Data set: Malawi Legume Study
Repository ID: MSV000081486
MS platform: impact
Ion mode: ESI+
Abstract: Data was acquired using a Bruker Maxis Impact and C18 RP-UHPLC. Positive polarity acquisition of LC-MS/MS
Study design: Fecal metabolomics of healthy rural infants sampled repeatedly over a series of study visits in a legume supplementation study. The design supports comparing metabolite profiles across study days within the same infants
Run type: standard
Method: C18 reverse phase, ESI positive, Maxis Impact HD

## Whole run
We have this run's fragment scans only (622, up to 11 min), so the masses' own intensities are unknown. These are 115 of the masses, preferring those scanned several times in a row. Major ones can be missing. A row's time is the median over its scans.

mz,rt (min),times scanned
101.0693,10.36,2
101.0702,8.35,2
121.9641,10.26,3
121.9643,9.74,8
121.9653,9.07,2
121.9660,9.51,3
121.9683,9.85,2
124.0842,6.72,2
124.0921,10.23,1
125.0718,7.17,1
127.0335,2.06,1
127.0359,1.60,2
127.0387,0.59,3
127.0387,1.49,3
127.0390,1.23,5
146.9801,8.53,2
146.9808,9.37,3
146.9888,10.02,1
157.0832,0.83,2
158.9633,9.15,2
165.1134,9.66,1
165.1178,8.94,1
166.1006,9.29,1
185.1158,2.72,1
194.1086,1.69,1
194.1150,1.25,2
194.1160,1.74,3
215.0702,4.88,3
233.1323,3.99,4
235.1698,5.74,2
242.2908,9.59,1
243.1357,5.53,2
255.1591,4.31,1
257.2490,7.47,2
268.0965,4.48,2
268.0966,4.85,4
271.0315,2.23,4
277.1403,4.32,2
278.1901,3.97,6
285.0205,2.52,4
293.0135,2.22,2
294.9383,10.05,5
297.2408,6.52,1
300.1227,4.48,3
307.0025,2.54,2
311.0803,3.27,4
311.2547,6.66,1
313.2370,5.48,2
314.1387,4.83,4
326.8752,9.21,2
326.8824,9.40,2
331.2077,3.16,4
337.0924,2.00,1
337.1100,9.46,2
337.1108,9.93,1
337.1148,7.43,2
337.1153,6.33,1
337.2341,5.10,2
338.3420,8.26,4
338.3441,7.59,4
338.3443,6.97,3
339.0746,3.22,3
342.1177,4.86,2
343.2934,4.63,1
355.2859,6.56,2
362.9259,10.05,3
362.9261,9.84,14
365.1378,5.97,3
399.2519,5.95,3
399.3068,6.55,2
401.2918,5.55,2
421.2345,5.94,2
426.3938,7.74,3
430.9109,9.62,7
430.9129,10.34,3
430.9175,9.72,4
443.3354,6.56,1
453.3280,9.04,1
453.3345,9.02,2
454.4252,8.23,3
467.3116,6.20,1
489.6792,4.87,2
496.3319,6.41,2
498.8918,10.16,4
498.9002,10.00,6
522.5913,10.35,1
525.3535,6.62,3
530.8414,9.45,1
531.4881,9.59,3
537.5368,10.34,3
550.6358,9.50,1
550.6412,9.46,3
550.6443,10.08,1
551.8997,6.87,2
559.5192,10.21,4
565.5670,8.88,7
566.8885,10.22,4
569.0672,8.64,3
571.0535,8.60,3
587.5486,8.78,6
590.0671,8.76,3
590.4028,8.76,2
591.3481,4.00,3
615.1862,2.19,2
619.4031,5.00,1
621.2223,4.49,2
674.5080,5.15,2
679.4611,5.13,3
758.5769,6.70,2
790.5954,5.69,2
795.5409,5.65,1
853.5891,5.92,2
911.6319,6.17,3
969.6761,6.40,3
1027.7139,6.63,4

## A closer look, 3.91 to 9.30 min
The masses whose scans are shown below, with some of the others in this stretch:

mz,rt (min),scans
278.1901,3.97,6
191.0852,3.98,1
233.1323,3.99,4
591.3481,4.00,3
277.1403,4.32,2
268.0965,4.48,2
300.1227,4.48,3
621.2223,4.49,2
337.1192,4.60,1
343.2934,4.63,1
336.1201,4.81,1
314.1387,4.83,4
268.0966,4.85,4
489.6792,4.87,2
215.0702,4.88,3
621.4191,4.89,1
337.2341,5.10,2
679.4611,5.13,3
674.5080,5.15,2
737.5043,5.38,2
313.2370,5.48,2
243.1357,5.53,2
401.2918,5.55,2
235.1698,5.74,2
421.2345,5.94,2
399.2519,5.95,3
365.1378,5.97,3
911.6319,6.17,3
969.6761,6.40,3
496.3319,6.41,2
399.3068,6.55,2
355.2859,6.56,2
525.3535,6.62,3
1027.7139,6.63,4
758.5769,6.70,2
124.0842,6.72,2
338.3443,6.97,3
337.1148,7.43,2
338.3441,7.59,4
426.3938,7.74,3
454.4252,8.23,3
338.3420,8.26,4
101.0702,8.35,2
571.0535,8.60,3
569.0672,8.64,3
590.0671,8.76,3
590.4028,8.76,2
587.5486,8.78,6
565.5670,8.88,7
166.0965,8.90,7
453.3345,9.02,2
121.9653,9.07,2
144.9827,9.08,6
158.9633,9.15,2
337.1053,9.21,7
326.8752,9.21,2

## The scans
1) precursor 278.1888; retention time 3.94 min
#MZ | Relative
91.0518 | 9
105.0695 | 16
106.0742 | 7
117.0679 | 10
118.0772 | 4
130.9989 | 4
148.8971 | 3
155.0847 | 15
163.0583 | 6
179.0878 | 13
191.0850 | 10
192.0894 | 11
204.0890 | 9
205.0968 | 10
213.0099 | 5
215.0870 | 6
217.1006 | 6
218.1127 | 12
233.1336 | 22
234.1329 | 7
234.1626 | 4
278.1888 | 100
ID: Ion formula probably C20H24N+.

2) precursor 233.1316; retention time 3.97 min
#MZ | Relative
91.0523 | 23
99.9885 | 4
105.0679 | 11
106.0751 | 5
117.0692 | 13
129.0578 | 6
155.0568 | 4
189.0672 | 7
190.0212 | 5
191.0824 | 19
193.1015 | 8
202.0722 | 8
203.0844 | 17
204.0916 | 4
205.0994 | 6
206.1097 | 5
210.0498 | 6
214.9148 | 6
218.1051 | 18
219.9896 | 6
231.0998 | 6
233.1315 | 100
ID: Composition C18H17+; not identified further. A better scan would help confirm this.

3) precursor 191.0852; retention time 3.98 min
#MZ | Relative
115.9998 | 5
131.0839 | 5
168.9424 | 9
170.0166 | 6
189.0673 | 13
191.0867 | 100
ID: Ion formula probably C15H11+. Possibly formed in the source.

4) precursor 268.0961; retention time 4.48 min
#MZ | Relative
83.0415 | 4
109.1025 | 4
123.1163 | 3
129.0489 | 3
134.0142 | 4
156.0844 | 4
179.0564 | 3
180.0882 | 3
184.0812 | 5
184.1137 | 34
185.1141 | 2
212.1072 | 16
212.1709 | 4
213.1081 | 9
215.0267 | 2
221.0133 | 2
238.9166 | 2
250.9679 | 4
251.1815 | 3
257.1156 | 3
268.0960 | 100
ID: Tentatively Coumarin 343, O=C(O)c1cc2cc3c4c(c2oc1=O)CCCN4CCC3 (C16H15NO4, [M+H-H2O]+). (p = 0.55).
Possible structures for C16H15NO4 [M+H-H2O]+ (probability): Coumarin 343, O=C(O)c1cc2cc3c4c(c2oc1=O)CCCN4CCC3 (0.55); something else (0.45)
Assigned peaks: m/z 184.1137 C13H14N+ loss of C3O3; m/z 212.1072 C14H14NO+ loss of C2O2; m/z 268.0960 C16H14NO3+ (precursor)

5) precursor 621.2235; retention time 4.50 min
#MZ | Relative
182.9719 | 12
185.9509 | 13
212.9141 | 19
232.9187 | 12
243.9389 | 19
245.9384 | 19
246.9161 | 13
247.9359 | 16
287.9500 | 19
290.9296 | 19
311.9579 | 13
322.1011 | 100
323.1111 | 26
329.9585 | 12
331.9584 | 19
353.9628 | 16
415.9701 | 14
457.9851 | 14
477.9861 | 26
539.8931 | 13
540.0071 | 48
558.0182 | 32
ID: Ion formula probably C34H34N2NaO8+. A better scan would help confirm this. Some main peaks are unassigned, so the spectrum may be mixed.

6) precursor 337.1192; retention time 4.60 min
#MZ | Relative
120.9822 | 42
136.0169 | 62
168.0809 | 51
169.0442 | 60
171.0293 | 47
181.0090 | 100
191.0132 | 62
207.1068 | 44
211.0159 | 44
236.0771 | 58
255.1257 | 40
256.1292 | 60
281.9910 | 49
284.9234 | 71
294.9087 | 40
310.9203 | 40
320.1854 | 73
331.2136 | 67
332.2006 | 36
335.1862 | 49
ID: Ion formula probably C17H18N2NaO4+. Another ion of the same compound would help confirm this.

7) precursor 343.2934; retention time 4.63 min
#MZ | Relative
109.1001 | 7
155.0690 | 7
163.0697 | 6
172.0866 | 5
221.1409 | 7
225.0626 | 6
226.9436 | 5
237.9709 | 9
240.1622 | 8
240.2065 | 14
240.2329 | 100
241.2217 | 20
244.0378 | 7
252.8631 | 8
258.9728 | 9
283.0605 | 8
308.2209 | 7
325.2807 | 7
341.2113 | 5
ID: Composition C19H39N2O3+; not identified further. A better scan would help confirm this. (p = 0.97).
Assigned peaks: m/z 109.1001 C8H13+; m/z 240.2329 C15H30NO+

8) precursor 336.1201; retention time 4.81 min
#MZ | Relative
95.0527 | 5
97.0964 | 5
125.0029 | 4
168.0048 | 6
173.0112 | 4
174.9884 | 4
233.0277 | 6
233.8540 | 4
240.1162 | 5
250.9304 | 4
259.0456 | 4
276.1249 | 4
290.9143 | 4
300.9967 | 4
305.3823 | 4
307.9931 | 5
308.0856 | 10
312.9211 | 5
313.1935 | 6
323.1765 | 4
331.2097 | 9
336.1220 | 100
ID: Composition C18H19NNaO4+; not identified further. Another ion of the same compound would help confirm this.

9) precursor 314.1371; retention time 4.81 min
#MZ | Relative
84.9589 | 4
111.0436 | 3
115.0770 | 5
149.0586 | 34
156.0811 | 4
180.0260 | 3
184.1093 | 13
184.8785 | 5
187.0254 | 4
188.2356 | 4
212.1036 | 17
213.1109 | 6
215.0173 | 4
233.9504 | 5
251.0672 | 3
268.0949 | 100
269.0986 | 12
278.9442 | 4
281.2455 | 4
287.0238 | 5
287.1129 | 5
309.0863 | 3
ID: Likely Coumarin 314, CCOC(=O)c1cc2cc3c4c(c2oc1=O)CCCN4CCC3 (C18H19NO4, [M+H]+). (p = 0.88).
Possible structures for C18H19NO4 [M+H]+ (probability): Coumarin 314, CCOC(=O)c1cc2cc3c4c(c2oc1=O)CCCN4CCC3 (0.88); something else (0.12)
Assigned peaks: m/z 149.0586 C9H9O2+; m/z 268.0949 C16H14NO3+ loss of C2H6O

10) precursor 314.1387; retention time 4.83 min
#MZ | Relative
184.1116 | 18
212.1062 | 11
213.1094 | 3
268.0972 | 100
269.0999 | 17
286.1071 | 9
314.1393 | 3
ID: Likely Coumarin 314, CCOC(=O)c1cc2cc3c4c(c2oc1=O)CCCN4CCC3 (C18H19NO4, [M+H]+). (p = 0.89). Likely class: Coumarins and derivatives.
Possible structures for C18H19NO4 [M+H]+ (probability): Coumarin 314, CCOC(=O)c1cc2cc3c4c(c2oc1=O)CCCN4CCC3 (0.89); something else (0.11)
Assigned peaks: m/z 184.1116 C13H14N+; m/z 212.1062 C14H14NO+; m/z 268.0972 C16H14NO3+ loss of C2H6O; m/z 286.1071 C16H16NO4+ loss of C2H4; m/z 314.1393 C18H20NO4+ (precursor)

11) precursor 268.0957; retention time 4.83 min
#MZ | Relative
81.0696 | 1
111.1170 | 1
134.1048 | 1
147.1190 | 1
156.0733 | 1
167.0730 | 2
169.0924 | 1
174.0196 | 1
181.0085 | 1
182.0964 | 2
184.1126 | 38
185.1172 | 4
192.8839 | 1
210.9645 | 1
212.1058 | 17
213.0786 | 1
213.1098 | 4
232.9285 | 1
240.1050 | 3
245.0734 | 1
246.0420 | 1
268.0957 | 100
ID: Composition C16H14NO3+; not identified further. A better scan would help confirm this. (p = 0.93).
Assigned peaks: m/z 182.0964 C13H12N+ loss of C3H2O3; m/z 184.1126 C13H14N+ loss of C3O3; m/z 212.1058 C14H14NO+ loss of C2O2; m/z 268.0957 C16H14NO3+ (precursor)

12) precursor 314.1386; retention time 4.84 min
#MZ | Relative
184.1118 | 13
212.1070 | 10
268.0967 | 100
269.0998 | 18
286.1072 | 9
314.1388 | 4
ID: Likely Coumarin 314, CCOC(=O)c1cc2cc3c4c(c2oc1=O)CCCN4CCC3 (C18H19NO4, [M+H]+). (p = 0.89). Likely class: Coumarins and derivatives.
Possible structures for C18H19NO4 [M+H]+ (probability): Coumarin 314, CCOC(=O)c1cc2cc3c4c(c2oc1=O)CCCN4CCC3 (0.89); something else (0.11)
Assigned peaks: m/z 184.1118 C13H14N+; m/z 212.1070 C14H14NO+; m/z 268.0967 C16H14NO3+ loss of C2H6O; m/z 286.1072 C16H16NO4+ loss of C2H4; m/z 314.1388 C18H20NO4+ (precursor)

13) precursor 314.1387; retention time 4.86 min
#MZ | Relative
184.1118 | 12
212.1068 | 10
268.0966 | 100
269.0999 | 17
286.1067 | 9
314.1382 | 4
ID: Likely Coumarin 314, CCOC(=O)c1cc2cc3c4c(c2oc1=O)CCCN4CCC3 (C18H19NO4, [M+H]+). (p = 0.90). Likely class: Coumarins and derivatives.
Possible structures for C18H19NO4 [M+H]+ (probability): Coumarin 314, CCOC(=O)c1cc2cc3c4c(c2oc1=O)CCCN4CCC3 (0.90); something else (0.10)
Assigned peaks: m/z 184.1118 C13H14N+; m/z 212.1068 C14H14NO+; m/z 268.0966 C16H14NO3+ loss of C2H6O; m/z 286.1067 C16H16NO4+ loss of C2H4; m/z 314.1382 C18H20NO4+ (precursor)

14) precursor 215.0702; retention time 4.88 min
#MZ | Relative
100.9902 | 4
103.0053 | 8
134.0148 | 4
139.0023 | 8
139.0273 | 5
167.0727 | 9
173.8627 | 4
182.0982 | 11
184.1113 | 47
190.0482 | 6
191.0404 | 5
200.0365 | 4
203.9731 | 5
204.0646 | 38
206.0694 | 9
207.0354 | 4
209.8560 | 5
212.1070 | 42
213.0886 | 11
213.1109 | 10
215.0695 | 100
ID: Ion formula probably C13H11O3+. Another ion of the same compound would help confirm this. Some main peaks are unassigned, so the spectrum may be mixed.

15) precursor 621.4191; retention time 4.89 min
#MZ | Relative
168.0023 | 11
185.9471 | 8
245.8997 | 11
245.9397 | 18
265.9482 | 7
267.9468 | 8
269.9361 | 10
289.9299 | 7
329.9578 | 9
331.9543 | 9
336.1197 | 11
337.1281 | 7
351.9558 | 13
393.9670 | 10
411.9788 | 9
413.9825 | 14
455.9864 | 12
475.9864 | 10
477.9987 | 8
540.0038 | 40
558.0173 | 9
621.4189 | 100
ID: Composition C30H62NaO11+; not identified further. Another ion of the same compound would help confirm this.

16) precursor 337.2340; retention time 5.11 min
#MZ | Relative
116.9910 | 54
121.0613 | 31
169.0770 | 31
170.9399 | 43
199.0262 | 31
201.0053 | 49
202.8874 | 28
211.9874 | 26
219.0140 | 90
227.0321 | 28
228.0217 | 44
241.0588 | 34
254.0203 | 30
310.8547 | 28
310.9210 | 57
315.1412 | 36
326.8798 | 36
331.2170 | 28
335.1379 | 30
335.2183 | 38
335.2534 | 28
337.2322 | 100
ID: Ion formula probably C18H34NaO4+. Another ion of the same compound would help confirm this.

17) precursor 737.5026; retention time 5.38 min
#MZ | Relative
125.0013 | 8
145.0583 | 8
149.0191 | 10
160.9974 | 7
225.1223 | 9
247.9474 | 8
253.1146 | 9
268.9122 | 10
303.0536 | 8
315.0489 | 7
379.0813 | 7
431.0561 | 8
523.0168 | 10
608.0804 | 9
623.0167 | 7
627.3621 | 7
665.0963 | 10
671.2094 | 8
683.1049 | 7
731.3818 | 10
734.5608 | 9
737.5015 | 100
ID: Ion formula probably C36H74NaO13+. Another ion of the same compound would help confirm this.

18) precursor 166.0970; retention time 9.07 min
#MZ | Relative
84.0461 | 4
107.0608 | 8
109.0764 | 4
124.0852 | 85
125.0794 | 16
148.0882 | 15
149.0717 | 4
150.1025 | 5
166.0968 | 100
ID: Ion formula probably C8H12N3O+. A better scan would help confirm this.

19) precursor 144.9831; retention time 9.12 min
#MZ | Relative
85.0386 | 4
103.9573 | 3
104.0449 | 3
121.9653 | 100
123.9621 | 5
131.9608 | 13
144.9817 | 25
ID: Ion formula probably C5H2N2NaS+. A better scan would help confirm this. Some main peaks are unassigned, so the spectrum may be mixed.

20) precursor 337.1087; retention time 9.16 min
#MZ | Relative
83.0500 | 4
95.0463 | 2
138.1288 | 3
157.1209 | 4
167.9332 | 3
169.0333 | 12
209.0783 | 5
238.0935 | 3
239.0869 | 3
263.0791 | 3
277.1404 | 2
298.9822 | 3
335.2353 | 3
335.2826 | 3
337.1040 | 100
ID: Small ions: 138.1288 C9H16N+, 83.0500 C5H7O+.

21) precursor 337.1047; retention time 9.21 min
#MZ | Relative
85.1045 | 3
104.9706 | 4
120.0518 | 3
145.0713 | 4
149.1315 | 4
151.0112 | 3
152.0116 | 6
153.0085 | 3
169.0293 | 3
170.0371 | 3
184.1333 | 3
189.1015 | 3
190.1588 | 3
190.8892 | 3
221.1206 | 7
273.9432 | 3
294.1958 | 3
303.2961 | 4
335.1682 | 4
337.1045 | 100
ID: Ion formula probably C20H17O5+. A better scan would help confirm this.

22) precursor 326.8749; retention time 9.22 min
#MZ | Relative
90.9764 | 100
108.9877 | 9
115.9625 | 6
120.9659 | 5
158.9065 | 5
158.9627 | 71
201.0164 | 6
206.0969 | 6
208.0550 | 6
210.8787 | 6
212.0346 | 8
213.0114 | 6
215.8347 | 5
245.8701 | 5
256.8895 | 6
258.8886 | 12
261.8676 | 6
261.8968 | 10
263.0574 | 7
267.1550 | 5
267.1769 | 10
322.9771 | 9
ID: Reads as salt cluster ion (C2H4O4Cl2F3Na3K+). (p = 0.97)

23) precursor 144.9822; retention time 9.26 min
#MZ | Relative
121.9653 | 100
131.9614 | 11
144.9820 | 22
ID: Reads as inorganic or metal-containing ion. (p = 0.80)

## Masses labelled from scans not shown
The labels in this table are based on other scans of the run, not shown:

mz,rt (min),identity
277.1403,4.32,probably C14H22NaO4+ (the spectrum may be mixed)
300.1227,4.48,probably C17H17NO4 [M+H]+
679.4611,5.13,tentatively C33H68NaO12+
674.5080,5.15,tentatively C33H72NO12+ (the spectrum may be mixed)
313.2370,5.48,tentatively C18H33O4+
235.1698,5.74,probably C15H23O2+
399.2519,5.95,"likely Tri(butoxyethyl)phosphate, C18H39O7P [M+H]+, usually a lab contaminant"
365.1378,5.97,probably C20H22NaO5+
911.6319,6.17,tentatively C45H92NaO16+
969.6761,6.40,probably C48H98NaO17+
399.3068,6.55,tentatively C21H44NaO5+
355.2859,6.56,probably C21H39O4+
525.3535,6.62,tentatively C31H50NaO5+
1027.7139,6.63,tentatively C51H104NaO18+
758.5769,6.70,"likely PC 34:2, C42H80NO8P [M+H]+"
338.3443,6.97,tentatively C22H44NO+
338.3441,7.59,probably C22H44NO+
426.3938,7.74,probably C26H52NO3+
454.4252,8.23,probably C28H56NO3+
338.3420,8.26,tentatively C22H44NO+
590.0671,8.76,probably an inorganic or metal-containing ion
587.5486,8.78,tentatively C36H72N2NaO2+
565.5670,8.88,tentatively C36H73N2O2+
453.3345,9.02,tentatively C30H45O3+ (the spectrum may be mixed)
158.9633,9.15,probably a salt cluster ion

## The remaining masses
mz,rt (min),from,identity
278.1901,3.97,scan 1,tentatively C20H24N+
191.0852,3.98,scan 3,tentatively C15H11+
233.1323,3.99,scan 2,probably C18H17+
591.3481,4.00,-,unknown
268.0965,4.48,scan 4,"tentatively Coumarin 343, C16H15NO4 [M+H-H2O]+, usually a lab contaminant"
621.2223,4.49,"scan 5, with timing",probably [2M+Na]+ of the molecule that gives 300.1227 (C17H17NO4)
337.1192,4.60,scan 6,tentatively C17H18N2NaO4+
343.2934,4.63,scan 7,probably C19H39N2O3+
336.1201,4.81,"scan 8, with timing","probably [M+Na]+ of the molecule that gives 314.1387 (likely Coumarin 314), usually a lab contaminant"
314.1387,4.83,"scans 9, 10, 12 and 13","likely Coumarin 314, C18H19NO4 [M+H]+, usually a lab contaminant"
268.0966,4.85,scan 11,probably C16H14NO3+
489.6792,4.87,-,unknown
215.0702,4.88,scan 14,tentatively C13H11O3+ (the spectrum may be mixed)
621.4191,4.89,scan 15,probably C30H62NaO11+
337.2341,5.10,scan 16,tentatively C18H34NaO4+
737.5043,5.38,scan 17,tentatively C36H74NaO13+
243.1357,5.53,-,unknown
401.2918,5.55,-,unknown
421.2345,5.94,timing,"probably [M+Na]+ of the molecule that gives 399.2519 (likely Tri(butoxyethyl)phosphate), usually a lab contaminant"
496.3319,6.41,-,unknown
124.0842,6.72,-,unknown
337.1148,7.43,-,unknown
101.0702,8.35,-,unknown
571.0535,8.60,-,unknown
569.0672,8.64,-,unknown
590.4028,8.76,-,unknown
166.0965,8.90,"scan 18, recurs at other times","tentatively C8H12N3O+ (perhaps background, or a peak's tail)"
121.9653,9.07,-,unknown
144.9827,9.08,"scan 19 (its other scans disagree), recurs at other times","tentatively C5H2N2NaS+ (the spectrum may be mixed) (perhaps background, or a peak's tail)"
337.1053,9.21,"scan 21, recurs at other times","tentatively C20H17O5+ (perhaps background, or a peak's tail)"
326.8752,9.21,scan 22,probably a salt cluster ion

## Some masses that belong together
- At 4.48 min, 2 masses probably come from one molecule, C17H17NO4: 300.1227 [M+H]+ and 621.2223 [2M+Na]+.
- At 4.83 min, 2 masses probably come from one molecule, likely Coumarin 314 (C18H19NO4), usually a lab contaminant: 314.1387 [M+H]+ and 336.1201 [M+Na]+.
- At 5.95 min, 2 masses probably come from one molecule, likely Tri(butoxyethyl)phosphate (C18H39O7P), usually a lab contaminant: 399.2519 [M+H]+ and 421.2345 [M+Na]+.